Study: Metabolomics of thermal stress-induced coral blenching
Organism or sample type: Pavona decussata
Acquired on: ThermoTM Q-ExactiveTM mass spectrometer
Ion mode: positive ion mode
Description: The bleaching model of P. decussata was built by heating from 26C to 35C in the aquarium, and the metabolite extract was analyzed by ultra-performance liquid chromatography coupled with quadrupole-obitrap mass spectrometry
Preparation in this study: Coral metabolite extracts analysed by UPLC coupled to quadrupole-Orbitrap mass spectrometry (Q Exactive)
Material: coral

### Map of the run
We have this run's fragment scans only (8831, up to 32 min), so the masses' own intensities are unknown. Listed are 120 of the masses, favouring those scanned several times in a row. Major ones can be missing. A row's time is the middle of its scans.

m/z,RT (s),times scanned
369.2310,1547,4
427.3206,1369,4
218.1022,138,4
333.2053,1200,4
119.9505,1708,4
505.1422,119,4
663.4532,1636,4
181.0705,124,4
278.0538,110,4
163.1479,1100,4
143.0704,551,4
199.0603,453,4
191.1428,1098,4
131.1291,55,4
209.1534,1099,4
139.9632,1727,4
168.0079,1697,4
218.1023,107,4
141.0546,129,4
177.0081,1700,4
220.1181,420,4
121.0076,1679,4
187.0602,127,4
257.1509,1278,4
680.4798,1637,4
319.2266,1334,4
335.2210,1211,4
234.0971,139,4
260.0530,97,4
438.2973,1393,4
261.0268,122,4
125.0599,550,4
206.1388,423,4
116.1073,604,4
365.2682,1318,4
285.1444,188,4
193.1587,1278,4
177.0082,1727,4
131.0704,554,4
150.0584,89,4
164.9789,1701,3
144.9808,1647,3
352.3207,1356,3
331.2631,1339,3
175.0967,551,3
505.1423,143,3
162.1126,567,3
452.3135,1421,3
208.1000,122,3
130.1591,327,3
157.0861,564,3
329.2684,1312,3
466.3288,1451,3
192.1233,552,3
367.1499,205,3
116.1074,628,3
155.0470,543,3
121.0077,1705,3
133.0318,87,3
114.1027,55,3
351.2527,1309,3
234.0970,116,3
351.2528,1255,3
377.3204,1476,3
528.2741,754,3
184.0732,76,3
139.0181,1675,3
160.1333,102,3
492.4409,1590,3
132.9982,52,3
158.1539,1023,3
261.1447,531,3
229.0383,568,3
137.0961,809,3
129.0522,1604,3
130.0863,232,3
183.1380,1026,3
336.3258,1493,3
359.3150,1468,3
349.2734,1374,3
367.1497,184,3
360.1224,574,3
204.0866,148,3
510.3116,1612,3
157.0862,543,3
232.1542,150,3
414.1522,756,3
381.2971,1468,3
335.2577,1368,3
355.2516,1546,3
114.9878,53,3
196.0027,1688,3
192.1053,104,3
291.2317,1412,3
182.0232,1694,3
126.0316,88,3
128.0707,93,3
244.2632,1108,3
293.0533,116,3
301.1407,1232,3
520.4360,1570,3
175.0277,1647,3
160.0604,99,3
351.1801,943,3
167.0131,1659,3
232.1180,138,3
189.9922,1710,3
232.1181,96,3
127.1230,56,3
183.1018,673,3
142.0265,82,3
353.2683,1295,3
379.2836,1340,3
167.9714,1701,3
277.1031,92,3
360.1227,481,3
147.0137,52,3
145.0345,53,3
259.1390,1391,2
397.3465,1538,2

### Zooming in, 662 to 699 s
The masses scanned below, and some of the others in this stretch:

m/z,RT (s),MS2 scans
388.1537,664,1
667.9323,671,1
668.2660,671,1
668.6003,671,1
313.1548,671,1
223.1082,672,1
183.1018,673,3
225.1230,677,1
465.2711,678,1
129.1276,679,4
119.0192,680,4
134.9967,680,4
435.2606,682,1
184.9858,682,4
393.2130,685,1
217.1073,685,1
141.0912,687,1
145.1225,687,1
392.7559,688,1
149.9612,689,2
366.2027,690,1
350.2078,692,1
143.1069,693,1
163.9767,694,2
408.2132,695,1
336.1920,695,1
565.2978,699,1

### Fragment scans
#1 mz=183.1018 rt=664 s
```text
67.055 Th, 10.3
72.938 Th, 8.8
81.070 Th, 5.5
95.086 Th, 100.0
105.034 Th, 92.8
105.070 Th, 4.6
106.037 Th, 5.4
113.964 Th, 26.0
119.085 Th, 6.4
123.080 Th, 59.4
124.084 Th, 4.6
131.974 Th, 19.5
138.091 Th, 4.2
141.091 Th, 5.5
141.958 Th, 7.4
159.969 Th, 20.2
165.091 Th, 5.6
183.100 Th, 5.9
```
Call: Ion formula C10H15O3+; adduct and structure open.
Possible structures for C10H14O3 [M+H]+ (probability):
3-oxaspiro[5.5]undecane-2,4-dione, O=C1CC2(CCCCC2)CC(=O)O1, p=0.24
not listed, p=0.76
Assigned peaks:
183.100: C10H15O3+ precursor
165.091: C10H13O2+
141.091: C8H13O2+
123.080: C8H11O+
119.085: C9H11+
105.070: C8H9+
105.034: C7H5O+
95.086: C7H11+
81.070: C6H9+
67.055: C5H7+

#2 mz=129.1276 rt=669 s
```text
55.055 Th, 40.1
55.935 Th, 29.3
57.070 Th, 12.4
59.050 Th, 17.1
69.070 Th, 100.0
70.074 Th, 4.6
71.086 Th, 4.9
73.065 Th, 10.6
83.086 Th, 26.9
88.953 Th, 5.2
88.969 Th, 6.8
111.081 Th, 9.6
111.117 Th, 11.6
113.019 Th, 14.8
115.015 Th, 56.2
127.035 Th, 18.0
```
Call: C8H17O+; most likely C8H16O as [M+H]+. No structure assigned.
Possible structures for C8H16O [M+H]+ (probability):
1-Octen-3-ol, C=CC(O)CCCCC, p=0.44
not listed, p=0.56
Assigned peaks:
111.117: C8H15+
83.086: C6H11+
73.065: C4H9O+
71.086: C5H11+
69.070: C5H9+
59.050: C3H7O+
57.070: C4H9+
55.055: C4H7+

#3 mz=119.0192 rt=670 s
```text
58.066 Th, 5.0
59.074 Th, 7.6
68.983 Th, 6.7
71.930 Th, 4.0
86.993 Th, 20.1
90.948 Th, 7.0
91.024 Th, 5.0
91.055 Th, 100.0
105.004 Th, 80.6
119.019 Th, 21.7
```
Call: Likely magnesium adduct ion: MgC2H7O4+.

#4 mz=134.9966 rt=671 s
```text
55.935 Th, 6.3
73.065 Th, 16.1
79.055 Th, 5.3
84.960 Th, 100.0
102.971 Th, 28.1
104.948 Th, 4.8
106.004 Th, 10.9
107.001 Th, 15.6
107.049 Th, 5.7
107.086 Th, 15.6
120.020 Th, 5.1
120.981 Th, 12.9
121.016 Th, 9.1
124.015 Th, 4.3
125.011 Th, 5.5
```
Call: Reads as metal adduct ion.

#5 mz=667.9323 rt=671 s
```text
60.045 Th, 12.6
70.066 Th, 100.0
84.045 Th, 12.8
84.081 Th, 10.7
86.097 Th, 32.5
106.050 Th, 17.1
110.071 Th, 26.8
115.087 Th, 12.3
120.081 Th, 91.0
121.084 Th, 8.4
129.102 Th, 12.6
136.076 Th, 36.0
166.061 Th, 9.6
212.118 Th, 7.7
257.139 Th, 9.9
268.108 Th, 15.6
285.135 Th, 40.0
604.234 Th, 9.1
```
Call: Fragments with one fitting formula: 136.076 C8H10NO+, 120.081 C8H10N+, 115.087 C5H11N2O+, 110.071 C5H8N3+, 106.050 C3H8NO3+, 86.097 C5H12N+, 84.081 C5H10N+, 84.045 C4H6NO+, 70.066 C4H8N+, 60.045 C2H6NO+. Possible markers: 136.076 (tyrosine immonium), 120.081 (phenylalanine immonium), 110.071 (histidine immonium). Formula: undetermined. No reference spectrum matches.

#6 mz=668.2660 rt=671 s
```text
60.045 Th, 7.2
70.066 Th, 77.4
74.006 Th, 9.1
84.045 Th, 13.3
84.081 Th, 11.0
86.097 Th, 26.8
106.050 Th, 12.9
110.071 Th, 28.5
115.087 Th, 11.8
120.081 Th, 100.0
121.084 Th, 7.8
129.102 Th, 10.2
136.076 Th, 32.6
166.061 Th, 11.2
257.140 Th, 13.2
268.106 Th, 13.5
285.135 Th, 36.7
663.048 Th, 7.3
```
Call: Fragments with one fitting formula: 136.076 C8H10NO+, 129.102 C6H13N2O+, 120.081 C8H10N+, 115.087 C5H11N2O+, 110.071 C5H8N3+, 106.050 C3H8NO3+, 86.097 C5H12N+, 84.081 C5H10N+, 84.045 C4H6NO+, 70.066 C4H8N+, 60.045 C2H6NO+. Possible markers: 136.076 (tyrosine immonium), 120.081 (phenylalanine immonium), 110.071 (histidine immonium). Formula: undetermined. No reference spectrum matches.

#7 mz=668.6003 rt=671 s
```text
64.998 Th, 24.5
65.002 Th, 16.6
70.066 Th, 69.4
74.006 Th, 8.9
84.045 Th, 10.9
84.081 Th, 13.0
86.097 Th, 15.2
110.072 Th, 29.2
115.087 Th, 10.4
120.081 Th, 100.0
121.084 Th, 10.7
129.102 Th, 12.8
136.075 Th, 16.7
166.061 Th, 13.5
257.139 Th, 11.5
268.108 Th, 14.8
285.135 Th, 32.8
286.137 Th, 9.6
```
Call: Fragments with one fitting formula: 129.102 C6H13N2O+, 120.081 C8H10N+, 115.087 C5H11N2O+, 110.072 C5H8N3+, 86.097 C5H12N+, 84.081 C5H10N+, 84.045 C4H6NO+, 70.066 C4H8N+. Possible markers: 120.081 (phenylalanine immonium), 110.072 (histidine immonium), 86.097 (leucine or isoleucine immonium). Formula: undetermined. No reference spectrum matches.

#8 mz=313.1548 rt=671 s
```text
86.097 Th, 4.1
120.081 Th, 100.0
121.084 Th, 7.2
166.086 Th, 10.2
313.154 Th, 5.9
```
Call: [M+H]+ of C18H20N2O3: Phe-Phe, NC(Cc1ccccc1)C(=O)NC(Cc1ccccc1)C(=O)O, or an isomer much like it.
Assigned peaks:
313.154: C18H21N2O3+ precursor
166.086: C9H12NO2+
120.081: C8H10N+
86.097: C5H12N+

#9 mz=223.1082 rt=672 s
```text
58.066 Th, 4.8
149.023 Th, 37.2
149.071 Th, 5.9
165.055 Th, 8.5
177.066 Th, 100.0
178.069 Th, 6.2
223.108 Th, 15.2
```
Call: Mass differences fit C2H6O to 177.066. Candidate ion formulas, none certain: C11H15N2O3+, score 0.64. If right, neutral C11H14N2O3, [M+H]+. If C11H15N2O3+: fragment formulas: 177.066 C9H9N2O2+, 165.055 C9H9O3+, 149.071 C8H9N2O+, 149.023 C8H5O3+, 58.066 C3H8N+. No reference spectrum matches.

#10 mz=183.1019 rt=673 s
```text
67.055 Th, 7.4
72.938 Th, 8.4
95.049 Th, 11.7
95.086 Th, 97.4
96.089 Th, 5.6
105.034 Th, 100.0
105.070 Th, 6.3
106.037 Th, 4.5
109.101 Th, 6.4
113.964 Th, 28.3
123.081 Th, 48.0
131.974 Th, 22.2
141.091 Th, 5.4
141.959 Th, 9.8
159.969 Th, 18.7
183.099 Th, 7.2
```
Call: Ion formula C10H15O3+; adduct and structure open.
Possible structures for C10H14O3 [M+H]+ (probability):
3-oxaspiro[5.5]undecane-2,4-dione, O=C1CC2(CCCCC2)CC(=O)O1, p=0.24
not listed, p=0.76
Assigned peaks:
141.091: C8H13O2+
123.081: C8H11O+
109.101: C8H13+
105.070: C8H9+
105.034: C7H5O+
95.086: C7H11+
95.049: C6H7O+
67.055: C5H7+

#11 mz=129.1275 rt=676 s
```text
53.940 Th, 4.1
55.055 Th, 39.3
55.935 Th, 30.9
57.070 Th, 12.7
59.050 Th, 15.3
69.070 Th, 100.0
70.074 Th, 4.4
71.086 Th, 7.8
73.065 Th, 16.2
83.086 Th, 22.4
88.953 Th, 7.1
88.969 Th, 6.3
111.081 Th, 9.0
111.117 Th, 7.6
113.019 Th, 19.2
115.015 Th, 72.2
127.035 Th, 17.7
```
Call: C8H17O+; most likely C8H16O as [M+H]+. No structure assigned.
Possible structures for C8H16O [M+H]+ (probability):
1-Octen-3-ol, C=CC(O)CCCCC, p=0.44
not listed, p=0.56
Assigned peaks:
111.117: C8H15+
83.086: C6H11+
73.065: C4H9O+
71.086: C5H11+
69.070: C5H9+
59.050: C3H7O+
57.070: C4H9+
55.055: C4H7+

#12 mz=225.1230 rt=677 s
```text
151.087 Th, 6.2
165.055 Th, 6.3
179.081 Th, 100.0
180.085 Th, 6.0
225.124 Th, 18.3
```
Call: C11H17N2O3+; most likely C11H16N2O3 as [M+H]+. No structure assigned.
Assigned peaks:
225.124: C11H17N2O3+ precursor
179.081: C9H11N2O2+
165.055: C9H9O3+
151.087: C8H11N2O+

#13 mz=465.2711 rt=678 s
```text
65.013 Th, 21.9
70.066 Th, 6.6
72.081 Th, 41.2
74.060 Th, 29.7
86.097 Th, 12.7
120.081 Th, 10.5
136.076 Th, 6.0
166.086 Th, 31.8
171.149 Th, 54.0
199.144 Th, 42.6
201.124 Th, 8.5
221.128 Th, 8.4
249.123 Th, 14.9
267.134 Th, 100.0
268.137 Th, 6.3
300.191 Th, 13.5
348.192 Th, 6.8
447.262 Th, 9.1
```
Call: C23H37N4O6+; most likely C23H36N4O6 as [M+H]+. No structure assigned. Likely class: Polypeptides.
Possible structures for C23H36N4O6 [M+H]+ (probability):
CC(C)C(N)C(=O)NC(C(=O)NC(C(=O)NC(Cc1ccccc1)C(=O)O)C(C)O)C(C)C (in silico), p=0.12
not listed, p=0.88
Assigned peaks:
447.262: C23H35N4O5+
348.192: C18H26N3O4+
300.191: C14H26N3O4+
267.134: C13H19N2O4+
249.123: C13H17N2O3+
221.128: C12H17N2O2+
201.124: C9H17N2O3+
199.144: C10H19N2O2+
171.149: C9H19N2O+
166.086: C9H12NO2+
136.076: C8H10NO+
120.081: C8H10N+
86.097: C5H12N+
74.060: C3H8NO+
72.081: C4H10N+
70.066: C4H8N+
65.013: C3HN2+

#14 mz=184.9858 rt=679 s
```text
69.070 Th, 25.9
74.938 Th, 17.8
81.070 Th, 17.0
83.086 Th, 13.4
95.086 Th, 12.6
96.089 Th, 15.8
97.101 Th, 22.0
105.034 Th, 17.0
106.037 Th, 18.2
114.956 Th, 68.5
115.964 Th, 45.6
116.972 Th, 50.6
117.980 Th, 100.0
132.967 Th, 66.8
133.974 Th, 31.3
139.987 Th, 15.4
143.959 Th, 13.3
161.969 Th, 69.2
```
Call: Reads as inorganic or metal-containing ion.

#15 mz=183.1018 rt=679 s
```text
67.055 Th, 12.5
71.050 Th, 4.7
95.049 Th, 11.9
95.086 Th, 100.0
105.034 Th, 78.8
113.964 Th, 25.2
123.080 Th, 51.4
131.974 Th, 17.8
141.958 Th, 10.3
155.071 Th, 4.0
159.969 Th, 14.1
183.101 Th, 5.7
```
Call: Ion formula C10H15O3+; adduct and structure open.
Possible structures for C10H14O3 [M+H]+ (probability):
3-oxaspiro[5.5]undecane-2,4-dione, O=C1CC2(CCCCC2)CC(=O)O1, p=0.24
not listed, p=0.76
Assigned peaks:
183.101: C10H15O3+ precursor
155.071: C8H11O3+
123.080: C8H11O+
105.034: C7H5O+
95.086: C7H11+
95.049: C6H7O+
71.050: C4H7O+
67.055: C5H7+

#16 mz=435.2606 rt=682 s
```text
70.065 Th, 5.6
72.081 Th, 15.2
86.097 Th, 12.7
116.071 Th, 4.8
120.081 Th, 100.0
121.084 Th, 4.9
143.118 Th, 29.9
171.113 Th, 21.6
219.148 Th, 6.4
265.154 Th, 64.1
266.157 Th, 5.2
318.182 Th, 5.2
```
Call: C22H35N4O5+; most likely C22H34N4O5 as [M+H]+. No structure assigned.
Assigned peaks:
318.182: C17H24N3O3+
265.154: C14H21N2O3+
171.113: C8H15N2O2+
143.118: C7H15N2O+
120.081: C8H10N+
116.071: C5H10NO2+
86.097: C5H12N+
72.081: C4H10N+
70.065: C4H8N+

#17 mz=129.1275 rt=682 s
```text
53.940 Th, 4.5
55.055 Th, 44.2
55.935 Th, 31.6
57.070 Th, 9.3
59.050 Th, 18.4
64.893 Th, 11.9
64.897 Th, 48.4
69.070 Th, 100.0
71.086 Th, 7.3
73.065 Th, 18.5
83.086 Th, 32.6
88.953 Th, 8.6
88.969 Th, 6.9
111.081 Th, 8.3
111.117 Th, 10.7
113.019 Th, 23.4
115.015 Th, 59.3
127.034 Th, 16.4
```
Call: C8H17O+; most likely C8H16O as [M+H]+. No structure assigned.
Possible structures for C8H16O [M+H]+ (probability):
1-Octen-3-ol, C=CC(O)CCCCC, p=0.44
not listed, p=0.56
Assigned peaks:
111.117: C8H15+
83.086: C6H11+
73.065: C4H9O+
71.086: C5H11+
69.070: C5H9+
59.050: C3H7O+
57.070: C4H9+
55.055: C4H7+

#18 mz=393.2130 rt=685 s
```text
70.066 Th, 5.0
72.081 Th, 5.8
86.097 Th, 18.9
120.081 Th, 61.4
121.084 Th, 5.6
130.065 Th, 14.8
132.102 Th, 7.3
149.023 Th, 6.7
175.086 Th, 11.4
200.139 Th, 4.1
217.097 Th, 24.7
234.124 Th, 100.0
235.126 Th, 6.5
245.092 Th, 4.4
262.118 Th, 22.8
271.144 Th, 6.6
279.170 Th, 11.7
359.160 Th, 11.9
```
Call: [M+H]+ of C19H28N4O5; a weak lead is Asn-Phe-Leu, CC(C)CC(NC(=O)C(Cc1ccccc1)NC(=O)C(N)CC(N)=O)C(=O)O or something close to it. Likely class: Polypeptides.
Possible structures for C19H28N4O5 [M+H]+ (probability):
Asn-Phe-Leu, CC(C)CC(NC(=O)C(Cc1ccccc1)NC(=O)C(N)CC(N)=O)C(=O)O, p=0.32
Asn-Phe-Ile, CCC(C)C(NC(=O)C(Cc1ccccc1)NC(=O)C(N)CC(N)=O)C(=O)O, p=0.09
not listed, p=0.59
Assigned peaks:
279.170: C15H23N2O3+
271.144: C16H19N2O2+
245.092: C13H13N2O3+
234.124: C12H16N3O2+
217.097: C12H13N2O2+
200.139: C9H18N3O2+
175.086: C10H11N2O+
149.023: C8H5O3+
132.102: C6H14NO2+
130.065: C9H8N+
120.081: C8H10N+
86.097: C5H12N+
72.081: C4H10N+
70.066: C4H8N+

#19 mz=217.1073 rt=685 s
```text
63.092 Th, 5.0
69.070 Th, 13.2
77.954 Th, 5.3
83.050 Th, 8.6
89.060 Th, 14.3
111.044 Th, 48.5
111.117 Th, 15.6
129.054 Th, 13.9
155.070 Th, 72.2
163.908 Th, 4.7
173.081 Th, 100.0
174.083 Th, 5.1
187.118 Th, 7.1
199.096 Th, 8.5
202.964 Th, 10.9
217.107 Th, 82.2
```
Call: [M+H]+ of C10H16O5; a weak lead is Lactone G (AA-DEG), O=C1CCCCC(=O)OCCOCCO1 or something close to it.
Possible structures (probability):
Lactone G (AA-DEG), O=C1CCCCC(=O)OCCOCCO1 as [M+H]+, p=0.44
bis(2-hydroxyethyl) hexanedioate, O=C(CCCCC(=O)OCCO)OCCO as [M+H-H2O]+, p=0.07
6-[2-(2-hydroxyethoxy)ethoxy]-6-oxohexanoic acid, O=C(O)CCCCC(=O)OCCOCCO as [M+H-H2O]+, p=0.06
not listed, p=0.43
Assigned peaks:
217.107: C10H17O5+ precursor
199.096: C10H15O4+
173.081: C8H13O4+
155.070: C8H11O3+
129.054: C6H9O3+
111.117: C8H15+
111.044: C6H7O2+
89.060: C4H9O2+
83.050: C5H7O+
69.070: C5H9+

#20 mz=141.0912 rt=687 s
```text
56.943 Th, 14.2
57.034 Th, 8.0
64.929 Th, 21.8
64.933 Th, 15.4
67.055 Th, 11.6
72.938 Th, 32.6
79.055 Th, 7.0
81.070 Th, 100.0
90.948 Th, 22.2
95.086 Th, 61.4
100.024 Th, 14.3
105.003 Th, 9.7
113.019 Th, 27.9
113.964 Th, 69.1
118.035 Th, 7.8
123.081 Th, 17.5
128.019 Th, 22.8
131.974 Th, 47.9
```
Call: C8H13O2+; most likely C8H12O2 as [M+H]+. No structure assigned. Much of the strong signal is not assigned to this ion.

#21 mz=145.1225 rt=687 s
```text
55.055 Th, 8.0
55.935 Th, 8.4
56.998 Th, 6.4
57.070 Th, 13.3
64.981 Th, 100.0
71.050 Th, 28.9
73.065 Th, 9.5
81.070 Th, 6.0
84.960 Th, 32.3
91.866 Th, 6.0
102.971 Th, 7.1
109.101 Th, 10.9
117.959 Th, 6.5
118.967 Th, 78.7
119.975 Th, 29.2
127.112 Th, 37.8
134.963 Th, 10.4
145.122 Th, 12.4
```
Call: C8H17O2+; most likely C8H16O2 as [M+H]+. No structure assigned. Much of the strong signal is not assigned to this ion.

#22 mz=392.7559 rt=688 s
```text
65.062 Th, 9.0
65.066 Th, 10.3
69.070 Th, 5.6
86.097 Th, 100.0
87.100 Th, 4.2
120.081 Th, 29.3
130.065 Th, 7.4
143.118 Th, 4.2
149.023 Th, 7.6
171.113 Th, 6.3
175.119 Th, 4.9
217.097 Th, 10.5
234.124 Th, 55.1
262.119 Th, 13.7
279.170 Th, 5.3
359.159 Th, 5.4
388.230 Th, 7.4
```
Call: Fragments with one fitting formula: 171.113 C8H15N2O2+, 130.065 C9H8N+, 120.081 C8H10N+, 86.097 C5H12N+, 69.070 C5H9+. Possible markers: 120.081 (phenylalanine immonium), 86.097 (leucine or isoleucine immonium). Formula: undetermined. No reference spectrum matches.

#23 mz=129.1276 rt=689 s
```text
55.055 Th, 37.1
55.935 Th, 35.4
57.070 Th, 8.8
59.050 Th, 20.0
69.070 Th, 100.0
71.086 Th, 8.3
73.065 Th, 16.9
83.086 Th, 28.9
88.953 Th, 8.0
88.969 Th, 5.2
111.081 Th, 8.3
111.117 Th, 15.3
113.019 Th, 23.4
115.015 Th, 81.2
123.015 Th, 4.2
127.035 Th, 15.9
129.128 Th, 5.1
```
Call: C8H17O+; most likely C8H16O as [M+H]+. No structure assigned.
Possible structures for C8H16O [M+H]+ (probability):
1-Octen-3-ol, C=CC(O)CCCCC, p=0.44
not listed, p=0.56
Assigned peaks:
129.128: C8H17O+ precursor
111.117: C8H15+
83.086: C6H11+
73.065: C4H9O+
71.086: C5H11+
69.070: C5H9+
59.050: C3H7O+
57.070: C4H9+
55.055: C4H7+

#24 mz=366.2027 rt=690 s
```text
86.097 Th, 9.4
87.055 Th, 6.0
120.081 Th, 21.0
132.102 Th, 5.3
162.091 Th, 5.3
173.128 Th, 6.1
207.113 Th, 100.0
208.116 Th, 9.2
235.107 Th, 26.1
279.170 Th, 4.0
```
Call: C18H28N3O5+; most likely C18H27N3O5 as [M+H]+. No structure assigned. Likely class: Polypeptides.
Possible structures for C18H27N3O5 [M+H]+ (probability):
Ser-Phe-Leu, CC(C)CC(NC(=O)C(Cc1ccccc1)NC(=O)C(N)CO)C(=O)O, p=0.20
Ser-Phe-Ile, CCC(C)C(NC(=O)C(Cc1ccccc1)NC(=O)C(N)CO)C(=O)O, p=0.14
not listed, p=0.66
Assigned peaks:
279.170: C15H23N2O3+
235.107: C12H15N2O3+
207.113: C11H15N2O2+
173.128: C8H17N2O2+
162.091: C10H12NO+
132.102: C6H14NO2+
120.081: C8H10N+
87.055: C3H7N2O+
86.097: C5H12N+

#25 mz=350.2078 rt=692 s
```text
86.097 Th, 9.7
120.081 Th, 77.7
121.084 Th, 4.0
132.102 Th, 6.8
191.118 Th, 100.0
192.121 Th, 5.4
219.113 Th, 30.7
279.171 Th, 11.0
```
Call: C18H28N3O4+; most likely C18H27N3O4 as [M+H]+. No structure assigned.
Possible structures for C18H27N3O4 [M+H]+ (probability):
Ala-Phe-Leu, CC(C)CC(NC(=O)C(Cc1ccccc1)NC(=O)C(C)N)C(=O)O, p=0.16
Ala-Phe-Ile, CCC(C)C(NC(=O)C(Cc1ccccc1)NC(=O)C(C)N)C(=O)O, p=0.12
not listed, p=0.72
Assigned peaks:
279.171: C15H23N2O3+
219.113: C12H15N2O2+
191.118: C11H15N2O+
132.102: C6H14NO2+
120.081: C8H10N+
86.097: C5H12N+

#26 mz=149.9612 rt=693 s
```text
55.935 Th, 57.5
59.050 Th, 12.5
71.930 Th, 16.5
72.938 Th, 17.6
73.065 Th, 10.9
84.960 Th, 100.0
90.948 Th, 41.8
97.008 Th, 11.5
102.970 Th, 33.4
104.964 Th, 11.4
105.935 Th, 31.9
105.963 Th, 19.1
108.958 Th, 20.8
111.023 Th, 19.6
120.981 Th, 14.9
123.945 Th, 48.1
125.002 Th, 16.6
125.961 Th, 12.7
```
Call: Reads as inorganic or metal-containing ion.

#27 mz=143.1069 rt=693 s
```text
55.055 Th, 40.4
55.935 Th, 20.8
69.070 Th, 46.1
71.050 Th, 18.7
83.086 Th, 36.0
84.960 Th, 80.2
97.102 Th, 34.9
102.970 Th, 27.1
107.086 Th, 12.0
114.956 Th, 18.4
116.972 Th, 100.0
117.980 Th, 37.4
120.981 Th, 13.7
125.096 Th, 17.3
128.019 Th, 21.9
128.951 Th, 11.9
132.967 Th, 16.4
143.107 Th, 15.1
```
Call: C8H15O2+; most likely C8H14O2 as [M+H]+. No structure assigned. Much of the strong signal is not assigned to this ion.

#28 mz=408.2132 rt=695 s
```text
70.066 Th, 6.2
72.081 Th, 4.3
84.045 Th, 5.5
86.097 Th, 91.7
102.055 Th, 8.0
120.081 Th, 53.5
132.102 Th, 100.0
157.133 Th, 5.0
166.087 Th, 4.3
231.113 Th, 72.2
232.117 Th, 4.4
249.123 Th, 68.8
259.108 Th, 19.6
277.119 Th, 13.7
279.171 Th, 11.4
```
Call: C20H30N3O6+; most likely C20H29N3O6 as [M+H]+. No structure assigned.
Possible structures for C20H29N3O6 [M+H]+ (probability):
Glu-Phe-Ile, CCC(C)C(NC(=O)C(Cc1ccccc1)NC(=O)C(N)CCC(=O)O)C(=O)O, p=0.10
Glu-Ile-Phe, CCC(C)C(NC(=O)C(N)CCC(=O)O)C(=O)NC(Cc1ccccc1)C(=O)O, p=0.07
not listed, p=0.83
Assigned peaks:
279.171: C15H23N2O3+
277.119: C14H17N2O4+
259.108: C14H15N2O3+
249.123: C13H17N2O3+
231.113: C13H15N2O2+
166.087: C9H12NO2+
157.133: C8H17N2O+
132.102: C6H14NO2+
120.081: C8H10N+
102.055: C4H8NO2+
86.097: C5H12N+
84.045: C4H6NO+
72.081: C4H10N+
70.066: C4H8N+

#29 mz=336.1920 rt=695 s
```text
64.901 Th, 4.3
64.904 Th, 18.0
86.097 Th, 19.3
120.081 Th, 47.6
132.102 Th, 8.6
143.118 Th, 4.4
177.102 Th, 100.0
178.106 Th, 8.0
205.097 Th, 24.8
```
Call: C17H26N3O4+; most likely C17H25N3O4 as [M+H]+. No structure assigned.
Possible structures for C17H25N3O4 [M+H]+ (probability):
Gly-Phe-Leu, CC(C)CC(NC(=O)C(Cc1ccccc1)NC(=O)CN)C(=O)O, p=0.19
Gly-Phe-Ile, CCC(C)C(NC(=O)C(Cc1ccccc1)NC(=O)CN)C(=O)O, p=0.09
not listed, p=0.72
Assigned peaks:
205.097: C11H13N2O2+
177.102: C10H13N2O+
143.118: C7H15N2O+
132.102: C6H14NO2+
120.081: C8H10N+
86.097: C5H12N+

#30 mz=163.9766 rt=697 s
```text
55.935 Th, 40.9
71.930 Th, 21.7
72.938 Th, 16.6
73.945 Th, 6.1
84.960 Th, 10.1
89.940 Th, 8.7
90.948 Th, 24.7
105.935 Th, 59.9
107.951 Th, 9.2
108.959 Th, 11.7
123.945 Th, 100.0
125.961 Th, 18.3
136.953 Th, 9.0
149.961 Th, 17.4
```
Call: Reads as inorganic or metal-containing ion.

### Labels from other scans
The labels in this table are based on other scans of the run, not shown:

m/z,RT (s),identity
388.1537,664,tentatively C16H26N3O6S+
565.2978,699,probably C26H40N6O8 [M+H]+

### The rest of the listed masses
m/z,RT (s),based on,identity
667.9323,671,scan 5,unknown
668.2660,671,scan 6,unknown
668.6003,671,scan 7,unknown
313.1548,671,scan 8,"Phe-Phe or an isomer, C18H20N2O3 [M+H]+"
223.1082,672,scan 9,unknown
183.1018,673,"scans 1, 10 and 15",C10H15O3+
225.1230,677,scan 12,probably C11H16N2O3 [M+H]+
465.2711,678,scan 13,probably C23H36N4O6 [M+H]+
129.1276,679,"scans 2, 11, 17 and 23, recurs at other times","probably C8H16O [M+H]+ (perhaps background, or a peak's tail)"
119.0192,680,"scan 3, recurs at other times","probably a magnesium adduct ion (perhaps background, or a peak's tail)"
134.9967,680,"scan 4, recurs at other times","probably a metal adduct ion (perhaps background, or a peak's tail)"
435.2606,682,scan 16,probably C22H34N4O5 [M+H]+
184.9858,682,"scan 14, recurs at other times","probably an inorganic or metal-containing ion (perhaps background, or a peak's tail)"
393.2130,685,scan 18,"tentatively Asn-Phe-Leu or an isomer, C19H28N4O5 [M+H]+"
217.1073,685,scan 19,"tentatively Lactone G (AA-DEG) or an isomer, C10H16O5 [M+H]+, usually a lab contaminant"
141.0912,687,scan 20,probably C8H12O2 [M+H]+ (the spectrum may be mixed)
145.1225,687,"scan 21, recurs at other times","probably C8H16O2 [M+H]+ (the spectrum may be mixed) (perhaps background, or a peak's tail)"
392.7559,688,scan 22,unknown
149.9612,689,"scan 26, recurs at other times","probably an inorganic or metal-containing ion (perhaps background, or a peak's tail)"
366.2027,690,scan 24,probably C18H27N3O5 [M+H]+
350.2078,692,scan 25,probably C18H27N3O4 [M+H]+
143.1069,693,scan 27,probably C8H14O2 [M+H]+ (the spectrum may be mixed)
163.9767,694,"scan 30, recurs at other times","probably an inorganic or metal-containing ion (perhaps background, or a peak's tail)"
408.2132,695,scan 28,probably C20H29N3O6 [M+H]+
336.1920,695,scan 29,probably C17H25N3O4 [M+H]+